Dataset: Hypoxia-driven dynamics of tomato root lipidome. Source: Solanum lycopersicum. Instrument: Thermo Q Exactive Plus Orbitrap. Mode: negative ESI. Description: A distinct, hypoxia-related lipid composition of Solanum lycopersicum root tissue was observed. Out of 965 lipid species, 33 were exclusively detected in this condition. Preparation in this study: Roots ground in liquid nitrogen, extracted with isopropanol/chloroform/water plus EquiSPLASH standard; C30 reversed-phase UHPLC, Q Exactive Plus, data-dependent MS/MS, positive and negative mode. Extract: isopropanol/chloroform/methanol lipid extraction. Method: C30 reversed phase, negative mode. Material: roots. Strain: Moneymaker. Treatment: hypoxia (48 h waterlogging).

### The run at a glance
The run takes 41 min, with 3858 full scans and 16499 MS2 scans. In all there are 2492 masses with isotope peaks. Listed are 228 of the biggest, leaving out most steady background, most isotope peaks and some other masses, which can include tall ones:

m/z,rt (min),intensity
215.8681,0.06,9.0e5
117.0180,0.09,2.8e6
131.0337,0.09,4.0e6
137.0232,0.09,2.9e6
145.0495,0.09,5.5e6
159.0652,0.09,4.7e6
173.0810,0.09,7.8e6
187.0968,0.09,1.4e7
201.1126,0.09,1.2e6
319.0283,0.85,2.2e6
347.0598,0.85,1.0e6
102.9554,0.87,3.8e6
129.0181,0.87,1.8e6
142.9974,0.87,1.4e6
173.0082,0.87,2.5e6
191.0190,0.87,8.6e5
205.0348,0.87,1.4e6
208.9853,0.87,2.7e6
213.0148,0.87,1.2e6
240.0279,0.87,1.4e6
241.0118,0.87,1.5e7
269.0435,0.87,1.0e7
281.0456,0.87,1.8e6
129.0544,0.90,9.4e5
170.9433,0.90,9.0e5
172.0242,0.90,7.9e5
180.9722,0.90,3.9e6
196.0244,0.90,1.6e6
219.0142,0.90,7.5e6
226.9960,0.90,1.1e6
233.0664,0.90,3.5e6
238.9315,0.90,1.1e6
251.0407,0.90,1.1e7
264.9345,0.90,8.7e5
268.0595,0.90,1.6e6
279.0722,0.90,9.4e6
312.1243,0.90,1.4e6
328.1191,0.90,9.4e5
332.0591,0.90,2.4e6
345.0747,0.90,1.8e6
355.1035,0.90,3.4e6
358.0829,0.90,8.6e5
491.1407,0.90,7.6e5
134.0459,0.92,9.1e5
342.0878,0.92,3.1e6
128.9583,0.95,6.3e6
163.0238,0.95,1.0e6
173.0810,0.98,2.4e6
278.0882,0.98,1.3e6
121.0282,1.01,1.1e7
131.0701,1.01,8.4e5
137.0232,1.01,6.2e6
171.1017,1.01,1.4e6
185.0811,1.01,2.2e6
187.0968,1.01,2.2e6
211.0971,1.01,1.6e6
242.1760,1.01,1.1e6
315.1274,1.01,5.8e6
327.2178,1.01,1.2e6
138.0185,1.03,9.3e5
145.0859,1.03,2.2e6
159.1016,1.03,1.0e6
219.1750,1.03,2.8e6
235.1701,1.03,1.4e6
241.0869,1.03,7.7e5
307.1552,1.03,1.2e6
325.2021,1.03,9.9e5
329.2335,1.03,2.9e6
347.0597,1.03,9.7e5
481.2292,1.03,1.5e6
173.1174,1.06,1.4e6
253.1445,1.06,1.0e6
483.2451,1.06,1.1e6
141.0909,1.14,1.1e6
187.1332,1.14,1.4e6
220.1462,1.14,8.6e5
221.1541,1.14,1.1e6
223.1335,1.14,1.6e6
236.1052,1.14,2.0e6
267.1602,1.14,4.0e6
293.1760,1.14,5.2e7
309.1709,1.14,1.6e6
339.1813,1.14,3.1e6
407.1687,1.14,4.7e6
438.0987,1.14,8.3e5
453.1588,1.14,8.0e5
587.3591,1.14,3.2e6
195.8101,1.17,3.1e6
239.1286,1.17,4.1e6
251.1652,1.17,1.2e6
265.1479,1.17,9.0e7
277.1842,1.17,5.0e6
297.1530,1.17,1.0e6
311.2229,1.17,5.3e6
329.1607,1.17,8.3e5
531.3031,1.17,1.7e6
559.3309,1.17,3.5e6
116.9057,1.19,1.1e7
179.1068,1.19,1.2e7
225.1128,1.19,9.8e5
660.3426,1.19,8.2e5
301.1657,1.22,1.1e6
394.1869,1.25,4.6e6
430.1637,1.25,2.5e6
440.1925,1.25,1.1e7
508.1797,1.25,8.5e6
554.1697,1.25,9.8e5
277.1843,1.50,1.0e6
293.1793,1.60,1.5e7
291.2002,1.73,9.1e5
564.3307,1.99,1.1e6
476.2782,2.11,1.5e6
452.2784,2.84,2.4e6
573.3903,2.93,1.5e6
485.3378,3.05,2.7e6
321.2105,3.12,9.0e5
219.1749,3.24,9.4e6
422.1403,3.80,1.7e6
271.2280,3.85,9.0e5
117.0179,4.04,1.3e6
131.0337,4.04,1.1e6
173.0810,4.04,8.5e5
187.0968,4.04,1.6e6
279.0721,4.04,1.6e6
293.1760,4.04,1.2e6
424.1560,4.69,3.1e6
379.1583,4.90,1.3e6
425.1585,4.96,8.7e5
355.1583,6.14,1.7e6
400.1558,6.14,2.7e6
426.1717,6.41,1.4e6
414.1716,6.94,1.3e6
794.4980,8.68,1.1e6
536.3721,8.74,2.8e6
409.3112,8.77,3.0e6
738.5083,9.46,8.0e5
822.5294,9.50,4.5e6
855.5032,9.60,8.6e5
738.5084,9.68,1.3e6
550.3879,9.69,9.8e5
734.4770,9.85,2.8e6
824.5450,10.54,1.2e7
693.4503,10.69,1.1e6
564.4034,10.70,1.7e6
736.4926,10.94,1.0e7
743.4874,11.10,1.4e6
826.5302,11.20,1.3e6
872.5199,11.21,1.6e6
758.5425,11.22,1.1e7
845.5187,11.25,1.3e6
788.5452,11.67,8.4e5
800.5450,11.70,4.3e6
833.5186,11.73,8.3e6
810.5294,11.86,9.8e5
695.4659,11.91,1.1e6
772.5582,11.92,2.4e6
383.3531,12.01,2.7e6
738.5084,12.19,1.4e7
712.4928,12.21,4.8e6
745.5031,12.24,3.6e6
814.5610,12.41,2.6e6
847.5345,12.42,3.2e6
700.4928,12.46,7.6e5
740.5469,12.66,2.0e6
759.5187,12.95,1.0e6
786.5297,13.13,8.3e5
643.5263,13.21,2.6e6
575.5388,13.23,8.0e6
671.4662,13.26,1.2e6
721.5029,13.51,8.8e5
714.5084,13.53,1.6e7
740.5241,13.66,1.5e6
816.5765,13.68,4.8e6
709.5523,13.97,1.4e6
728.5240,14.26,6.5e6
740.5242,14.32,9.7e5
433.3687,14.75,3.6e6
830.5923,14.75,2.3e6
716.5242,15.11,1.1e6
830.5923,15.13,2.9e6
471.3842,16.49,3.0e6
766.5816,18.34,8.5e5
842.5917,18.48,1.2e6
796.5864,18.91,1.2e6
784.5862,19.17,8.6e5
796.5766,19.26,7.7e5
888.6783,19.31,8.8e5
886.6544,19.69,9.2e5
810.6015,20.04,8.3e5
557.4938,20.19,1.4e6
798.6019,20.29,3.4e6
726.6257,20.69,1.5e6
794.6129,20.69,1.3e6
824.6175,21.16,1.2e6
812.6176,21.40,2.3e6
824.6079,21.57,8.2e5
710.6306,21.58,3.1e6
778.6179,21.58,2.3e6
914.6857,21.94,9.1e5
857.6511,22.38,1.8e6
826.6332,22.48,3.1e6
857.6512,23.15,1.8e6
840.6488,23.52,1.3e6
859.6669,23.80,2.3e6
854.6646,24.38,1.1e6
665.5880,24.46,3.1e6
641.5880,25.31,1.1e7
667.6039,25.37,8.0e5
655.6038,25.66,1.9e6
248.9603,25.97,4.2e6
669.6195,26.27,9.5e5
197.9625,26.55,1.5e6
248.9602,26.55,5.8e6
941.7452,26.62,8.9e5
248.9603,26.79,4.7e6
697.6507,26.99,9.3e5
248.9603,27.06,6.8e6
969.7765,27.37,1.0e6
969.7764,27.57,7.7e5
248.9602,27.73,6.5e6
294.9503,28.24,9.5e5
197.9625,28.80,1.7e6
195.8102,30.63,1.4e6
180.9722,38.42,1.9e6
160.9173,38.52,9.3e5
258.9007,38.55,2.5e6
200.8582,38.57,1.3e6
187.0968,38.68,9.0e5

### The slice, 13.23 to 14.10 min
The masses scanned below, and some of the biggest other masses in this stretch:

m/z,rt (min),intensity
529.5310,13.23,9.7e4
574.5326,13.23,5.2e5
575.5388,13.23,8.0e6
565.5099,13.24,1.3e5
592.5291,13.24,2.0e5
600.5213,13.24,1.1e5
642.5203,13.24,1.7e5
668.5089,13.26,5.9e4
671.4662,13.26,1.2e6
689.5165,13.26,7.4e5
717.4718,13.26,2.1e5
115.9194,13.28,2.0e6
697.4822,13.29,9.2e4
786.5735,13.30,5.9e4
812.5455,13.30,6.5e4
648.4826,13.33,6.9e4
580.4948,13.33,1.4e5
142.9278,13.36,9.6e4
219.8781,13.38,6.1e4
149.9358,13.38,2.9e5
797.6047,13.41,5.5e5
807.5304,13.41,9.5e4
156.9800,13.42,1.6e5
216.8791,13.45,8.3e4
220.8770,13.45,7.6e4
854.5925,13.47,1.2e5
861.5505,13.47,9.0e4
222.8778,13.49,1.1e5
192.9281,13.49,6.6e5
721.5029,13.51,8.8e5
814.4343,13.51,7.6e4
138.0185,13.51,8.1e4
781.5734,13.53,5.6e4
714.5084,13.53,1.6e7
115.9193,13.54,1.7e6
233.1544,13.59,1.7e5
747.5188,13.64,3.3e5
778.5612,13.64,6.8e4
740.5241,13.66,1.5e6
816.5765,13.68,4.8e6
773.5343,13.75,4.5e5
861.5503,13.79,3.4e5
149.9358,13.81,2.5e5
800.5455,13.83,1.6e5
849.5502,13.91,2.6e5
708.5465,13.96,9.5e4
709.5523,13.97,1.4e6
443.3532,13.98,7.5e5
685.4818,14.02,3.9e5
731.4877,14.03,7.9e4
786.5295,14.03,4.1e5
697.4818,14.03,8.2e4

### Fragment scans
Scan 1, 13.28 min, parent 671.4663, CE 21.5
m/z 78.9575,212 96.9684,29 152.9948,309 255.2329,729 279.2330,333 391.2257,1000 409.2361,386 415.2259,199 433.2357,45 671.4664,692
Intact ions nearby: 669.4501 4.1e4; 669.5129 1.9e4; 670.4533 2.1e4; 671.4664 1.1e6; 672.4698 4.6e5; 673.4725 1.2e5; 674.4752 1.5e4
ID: PA 16:0_18:2, C37H69O8P, [M-H]-; phosphatidic acid by its class-specific fragments.
Peak formulas, by exact mass: m/z 152.9948 C3H6O5P-; m/z 255.2329 C16H31O2-; m/z 279.2330 C18H31O2-; m/z 391.2257 C19H36O6P-; m/z 409.2361 C19H38O7P-; m/z 415.2259 C21H36O6P-; m/z 433.2357 C21H38O7P-; m/z 671.4664 C37H68O8P- precursor

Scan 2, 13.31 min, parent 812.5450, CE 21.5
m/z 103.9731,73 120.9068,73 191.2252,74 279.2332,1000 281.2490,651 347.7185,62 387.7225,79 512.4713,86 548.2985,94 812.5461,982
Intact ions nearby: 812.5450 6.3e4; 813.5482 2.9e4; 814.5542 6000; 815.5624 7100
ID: C44H79NO10P-; most likely C44H80NO10P as [M-H]-. No structure assigned.
Peak formulas, by exact mass: m/z 279.2332 C18H31O2-; m/z 281.2490 C18H33O2-; m/z 548.2985 C26H47NO9P-; m/z 812.5461 C44H79NO10P- precursor

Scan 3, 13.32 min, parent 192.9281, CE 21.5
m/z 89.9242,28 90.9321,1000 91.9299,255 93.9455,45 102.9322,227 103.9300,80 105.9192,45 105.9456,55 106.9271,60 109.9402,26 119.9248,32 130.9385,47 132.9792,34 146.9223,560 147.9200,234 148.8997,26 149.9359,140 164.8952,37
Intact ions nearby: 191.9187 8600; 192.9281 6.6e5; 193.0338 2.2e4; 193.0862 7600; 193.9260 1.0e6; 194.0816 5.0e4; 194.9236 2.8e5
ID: Reads as inorganic or metal-containing ion.

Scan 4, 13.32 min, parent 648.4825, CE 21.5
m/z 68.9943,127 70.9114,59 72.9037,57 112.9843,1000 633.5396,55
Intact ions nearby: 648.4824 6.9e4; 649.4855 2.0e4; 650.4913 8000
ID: Best ion formula, uncertain: C36H67NNaO7-. Another ion of the same compound would help confirm this.

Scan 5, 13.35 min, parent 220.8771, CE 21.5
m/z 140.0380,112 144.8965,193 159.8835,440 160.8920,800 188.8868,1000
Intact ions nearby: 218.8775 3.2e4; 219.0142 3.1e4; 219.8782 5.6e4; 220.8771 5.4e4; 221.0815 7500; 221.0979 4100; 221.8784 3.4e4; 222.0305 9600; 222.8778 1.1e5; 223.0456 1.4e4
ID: Reads as inorganic or metal-containing ion.

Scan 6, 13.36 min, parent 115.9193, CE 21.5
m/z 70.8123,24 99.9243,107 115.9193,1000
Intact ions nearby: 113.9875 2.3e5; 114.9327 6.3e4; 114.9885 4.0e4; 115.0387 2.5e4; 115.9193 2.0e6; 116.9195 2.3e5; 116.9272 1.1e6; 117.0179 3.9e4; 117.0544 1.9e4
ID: Reads as inorganic or metal-containing ion. A better scan would help confirm this.

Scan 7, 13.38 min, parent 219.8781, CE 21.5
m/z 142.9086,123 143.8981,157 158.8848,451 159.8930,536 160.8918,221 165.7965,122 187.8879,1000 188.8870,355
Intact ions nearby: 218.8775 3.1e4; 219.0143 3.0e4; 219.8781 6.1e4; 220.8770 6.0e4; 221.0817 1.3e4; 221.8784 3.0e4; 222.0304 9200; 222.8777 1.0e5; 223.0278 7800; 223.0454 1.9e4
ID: Reads as inorganic or metal-containing ion.

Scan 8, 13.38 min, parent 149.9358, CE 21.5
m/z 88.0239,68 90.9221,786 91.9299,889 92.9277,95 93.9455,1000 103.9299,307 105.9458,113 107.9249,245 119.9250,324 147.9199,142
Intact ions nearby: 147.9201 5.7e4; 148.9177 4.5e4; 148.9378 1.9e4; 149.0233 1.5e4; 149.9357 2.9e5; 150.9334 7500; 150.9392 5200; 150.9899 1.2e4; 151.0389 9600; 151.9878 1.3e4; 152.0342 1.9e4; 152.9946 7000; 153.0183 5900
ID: Reads as inorganic or metal-containing ion.

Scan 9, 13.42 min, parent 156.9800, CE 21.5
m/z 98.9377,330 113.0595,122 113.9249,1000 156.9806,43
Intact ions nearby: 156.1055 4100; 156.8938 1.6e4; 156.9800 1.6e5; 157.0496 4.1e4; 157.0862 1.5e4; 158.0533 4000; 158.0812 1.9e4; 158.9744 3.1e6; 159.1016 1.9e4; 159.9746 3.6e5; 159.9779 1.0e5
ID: Reads as inorganic or metal-containing ion.

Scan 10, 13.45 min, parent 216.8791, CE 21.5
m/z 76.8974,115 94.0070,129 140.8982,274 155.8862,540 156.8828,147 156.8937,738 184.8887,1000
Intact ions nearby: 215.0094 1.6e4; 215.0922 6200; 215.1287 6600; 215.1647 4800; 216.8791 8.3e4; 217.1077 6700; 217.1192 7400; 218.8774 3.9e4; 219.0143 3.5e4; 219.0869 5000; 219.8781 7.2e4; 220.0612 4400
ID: Reads as inorganic or metal-containing ion.

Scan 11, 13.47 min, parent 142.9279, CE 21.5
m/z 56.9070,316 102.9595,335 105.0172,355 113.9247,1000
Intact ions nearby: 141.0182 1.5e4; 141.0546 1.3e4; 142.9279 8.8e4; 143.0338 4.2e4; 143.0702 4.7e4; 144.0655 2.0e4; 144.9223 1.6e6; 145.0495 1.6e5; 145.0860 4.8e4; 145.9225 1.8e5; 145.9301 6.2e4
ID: Reads as inorganic or metal-containing ion. The spectrum may be mixed.

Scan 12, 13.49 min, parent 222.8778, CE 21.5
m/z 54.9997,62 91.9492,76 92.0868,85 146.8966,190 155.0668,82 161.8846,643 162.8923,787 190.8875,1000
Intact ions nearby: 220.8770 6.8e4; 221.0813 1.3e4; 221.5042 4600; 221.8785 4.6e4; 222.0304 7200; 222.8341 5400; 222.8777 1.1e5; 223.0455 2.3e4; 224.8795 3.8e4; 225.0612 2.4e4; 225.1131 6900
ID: Reads as inorganic or metal-containing ion.

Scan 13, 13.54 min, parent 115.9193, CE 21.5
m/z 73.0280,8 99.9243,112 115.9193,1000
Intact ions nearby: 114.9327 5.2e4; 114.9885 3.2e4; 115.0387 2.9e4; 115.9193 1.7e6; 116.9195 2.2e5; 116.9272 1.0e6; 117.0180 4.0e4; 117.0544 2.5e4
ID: Reads as inorganic or metal-containing ion. A better scan would help confirm this.

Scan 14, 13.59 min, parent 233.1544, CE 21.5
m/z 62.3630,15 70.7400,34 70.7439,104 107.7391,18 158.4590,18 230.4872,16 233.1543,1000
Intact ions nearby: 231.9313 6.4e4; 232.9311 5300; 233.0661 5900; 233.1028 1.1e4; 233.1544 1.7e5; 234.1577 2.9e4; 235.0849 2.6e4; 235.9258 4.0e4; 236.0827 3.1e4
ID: Best ion formula, uncertain: C15H21O2-. A better scan would help confirm this.

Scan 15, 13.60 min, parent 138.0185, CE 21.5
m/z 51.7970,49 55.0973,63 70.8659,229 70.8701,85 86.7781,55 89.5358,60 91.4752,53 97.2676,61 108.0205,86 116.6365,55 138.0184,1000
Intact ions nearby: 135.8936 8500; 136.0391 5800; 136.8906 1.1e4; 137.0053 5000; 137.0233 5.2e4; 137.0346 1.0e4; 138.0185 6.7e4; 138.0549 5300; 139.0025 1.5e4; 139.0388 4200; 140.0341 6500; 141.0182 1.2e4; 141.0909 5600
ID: Reads as inorganic or metal-containing ion. A better scan would help confirm this.

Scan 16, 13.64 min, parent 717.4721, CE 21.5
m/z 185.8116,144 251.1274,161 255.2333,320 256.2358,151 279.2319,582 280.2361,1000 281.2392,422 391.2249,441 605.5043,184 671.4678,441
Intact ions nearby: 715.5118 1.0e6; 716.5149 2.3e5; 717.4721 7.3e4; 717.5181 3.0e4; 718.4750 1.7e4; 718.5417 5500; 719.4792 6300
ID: This mass peaks at the same time as that of scan 1, and together they fit one molecule, C37H69O8P, as [M-H]- there and [M+HCOO]- here. That would make the ion C38H70O10P-.

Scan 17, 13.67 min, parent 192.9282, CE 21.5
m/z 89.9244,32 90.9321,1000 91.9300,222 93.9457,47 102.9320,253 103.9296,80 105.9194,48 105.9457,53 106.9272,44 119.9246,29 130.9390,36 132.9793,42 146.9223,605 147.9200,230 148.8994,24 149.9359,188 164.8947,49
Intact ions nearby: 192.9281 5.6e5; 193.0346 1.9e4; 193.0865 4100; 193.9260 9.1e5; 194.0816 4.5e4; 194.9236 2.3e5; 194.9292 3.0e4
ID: Reads as inorganic or metal-containing ion.

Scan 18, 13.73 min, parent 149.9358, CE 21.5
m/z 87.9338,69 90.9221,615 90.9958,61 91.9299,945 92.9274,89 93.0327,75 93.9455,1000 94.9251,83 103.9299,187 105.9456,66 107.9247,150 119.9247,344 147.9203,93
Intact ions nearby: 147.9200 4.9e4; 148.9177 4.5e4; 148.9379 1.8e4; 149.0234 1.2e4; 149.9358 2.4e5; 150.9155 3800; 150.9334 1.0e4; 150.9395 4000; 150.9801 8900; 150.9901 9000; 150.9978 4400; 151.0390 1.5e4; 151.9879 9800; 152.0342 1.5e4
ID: Reads as inorganic or metal-containing ion.

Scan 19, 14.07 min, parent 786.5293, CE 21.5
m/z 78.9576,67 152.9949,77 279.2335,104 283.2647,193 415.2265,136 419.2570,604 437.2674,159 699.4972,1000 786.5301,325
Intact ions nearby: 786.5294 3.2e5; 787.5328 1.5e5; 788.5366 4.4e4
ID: C42H77NO10P-; most likely C42H78NO10P as [M-H]-. No structure assigned.
Peak formulas, by exact mass: m/z 152.9949 C3H6O5P-; m/z 279.2335 C18H31O2-; m/z 283.2647 C18H35O2-; m/z 415.2265 C21H36O6P-; m/z 419.2570 C21H40O6P-; m/z 437.2674 C21H42O7P-; m/z 699.4972 C39H72O8P- (loss of C3H5NO2); m/z 786.5301 C42H77NO10P- precursor

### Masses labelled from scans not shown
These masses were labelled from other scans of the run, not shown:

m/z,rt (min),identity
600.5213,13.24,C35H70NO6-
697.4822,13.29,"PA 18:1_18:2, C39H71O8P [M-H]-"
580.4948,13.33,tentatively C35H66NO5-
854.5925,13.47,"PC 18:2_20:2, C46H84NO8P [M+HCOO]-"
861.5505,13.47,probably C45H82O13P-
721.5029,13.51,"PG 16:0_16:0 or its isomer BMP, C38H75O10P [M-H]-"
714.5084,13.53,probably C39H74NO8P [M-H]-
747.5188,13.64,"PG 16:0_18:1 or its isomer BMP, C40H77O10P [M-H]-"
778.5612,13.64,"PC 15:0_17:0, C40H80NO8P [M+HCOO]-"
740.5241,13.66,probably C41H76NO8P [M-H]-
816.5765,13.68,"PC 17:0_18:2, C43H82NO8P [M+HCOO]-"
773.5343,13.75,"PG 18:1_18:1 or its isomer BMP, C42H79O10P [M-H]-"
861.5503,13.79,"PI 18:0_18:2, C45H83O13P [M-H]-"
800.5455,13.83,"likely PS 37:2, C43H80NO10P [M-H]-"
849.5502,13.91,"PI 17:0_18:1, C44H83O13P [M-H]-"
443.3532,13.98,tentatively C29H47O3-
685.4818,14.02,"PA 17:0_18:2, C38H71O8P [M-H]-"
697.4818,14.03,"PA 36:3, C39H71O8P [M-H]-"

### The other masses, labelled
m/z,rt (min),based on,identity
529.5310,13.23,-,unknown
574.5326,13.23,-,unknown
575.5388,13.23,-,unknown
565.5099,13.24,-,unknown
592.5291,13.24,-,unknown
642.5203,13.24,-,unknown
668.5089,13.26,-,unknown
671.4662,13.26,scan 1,"PA 16:0_18:2, C37H69O8P [M-H]-"
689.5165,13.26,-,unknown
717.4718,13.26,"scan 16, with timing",probably [M+HCOO]- of the molecule that gives 671.4662 (PA 16:0_18:2)
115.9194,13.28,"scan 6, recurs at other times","probably an inorganic or metal-containing ion (perhaps background, or a peak's tail)"
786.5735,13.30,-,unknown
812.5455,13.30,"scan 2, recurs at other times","probably C44H80NO10P [M-H]- (perhaps background, or a peak's tail)"
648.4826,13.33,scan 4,tentatively C36H67NNaO7-
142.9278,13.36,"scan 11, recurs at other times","probably an inorganic or metal-containing ion (perhaps background, or a peak's tail)"
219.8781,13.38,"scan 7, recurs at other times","probably an inorganic or metal-containing ion (perhaps background, or a peak's tail)"
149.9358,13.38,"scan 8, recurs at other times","probably an inorganic or metal-containing ion (perhaps background, or a peak's tail)"
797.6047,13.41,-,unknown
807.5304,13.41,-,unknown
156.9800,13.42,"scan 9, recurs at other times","probably an inorganic or metal-containing ion (perhaps background, or a peak's tail)"
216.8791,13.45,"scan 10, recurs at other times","probably an inorganic or metal-containing ion (perhaps background, or a peak's tail)"
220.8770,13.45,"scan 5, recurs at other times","probably an inorganic or metal-containing ion (perhaps background, or a peak's tail)"
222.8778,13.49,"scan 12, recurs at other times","probably an inorganic or metal-containing ion (perhaps background, or a peak's tail)"
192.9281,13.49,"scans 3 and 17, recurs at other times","probably an inorganic or metal-containing ion (perhaps background, or a peak's tail)"
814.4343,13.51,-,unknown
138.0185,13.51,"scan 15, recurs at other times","probably an inorganic or metal-containing ion (perhaps background, or a peak's tail)"
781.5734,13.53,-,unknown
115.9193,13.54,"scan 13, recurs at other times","probably an inorganic or metal-containing ion (perhaps background, or a peak's tail)"
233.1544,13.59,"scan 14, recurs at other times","tentatively C15H21O2- (perhaps background, or a peak's tail)"
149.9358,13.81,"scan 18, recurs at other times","probably an inorganic or metal-containing ion (perhaps background, or a peak's tail)"
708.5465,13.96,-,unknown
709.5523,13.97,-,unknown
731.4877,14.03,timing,probably [M+HCOO]- of the molecule that gives 685.4818 (PA 17:0_18:2)
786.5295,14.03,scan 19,probably C42H78NO10P [M-H]-

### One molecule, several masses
- At 13.26 min, 2 masses probably come from one molecule, PA 16:0_18:2 (C37H69O8P): 671.4662 [M-H]- and 717.4718 [M+HCOO]-.
- At 14.02 min, 2 masses probably come from one molecule, PA 17:0_18:2 (C38H71O8P): 685.4818 [M-H]- and 731.4877 [M+HCOO]-.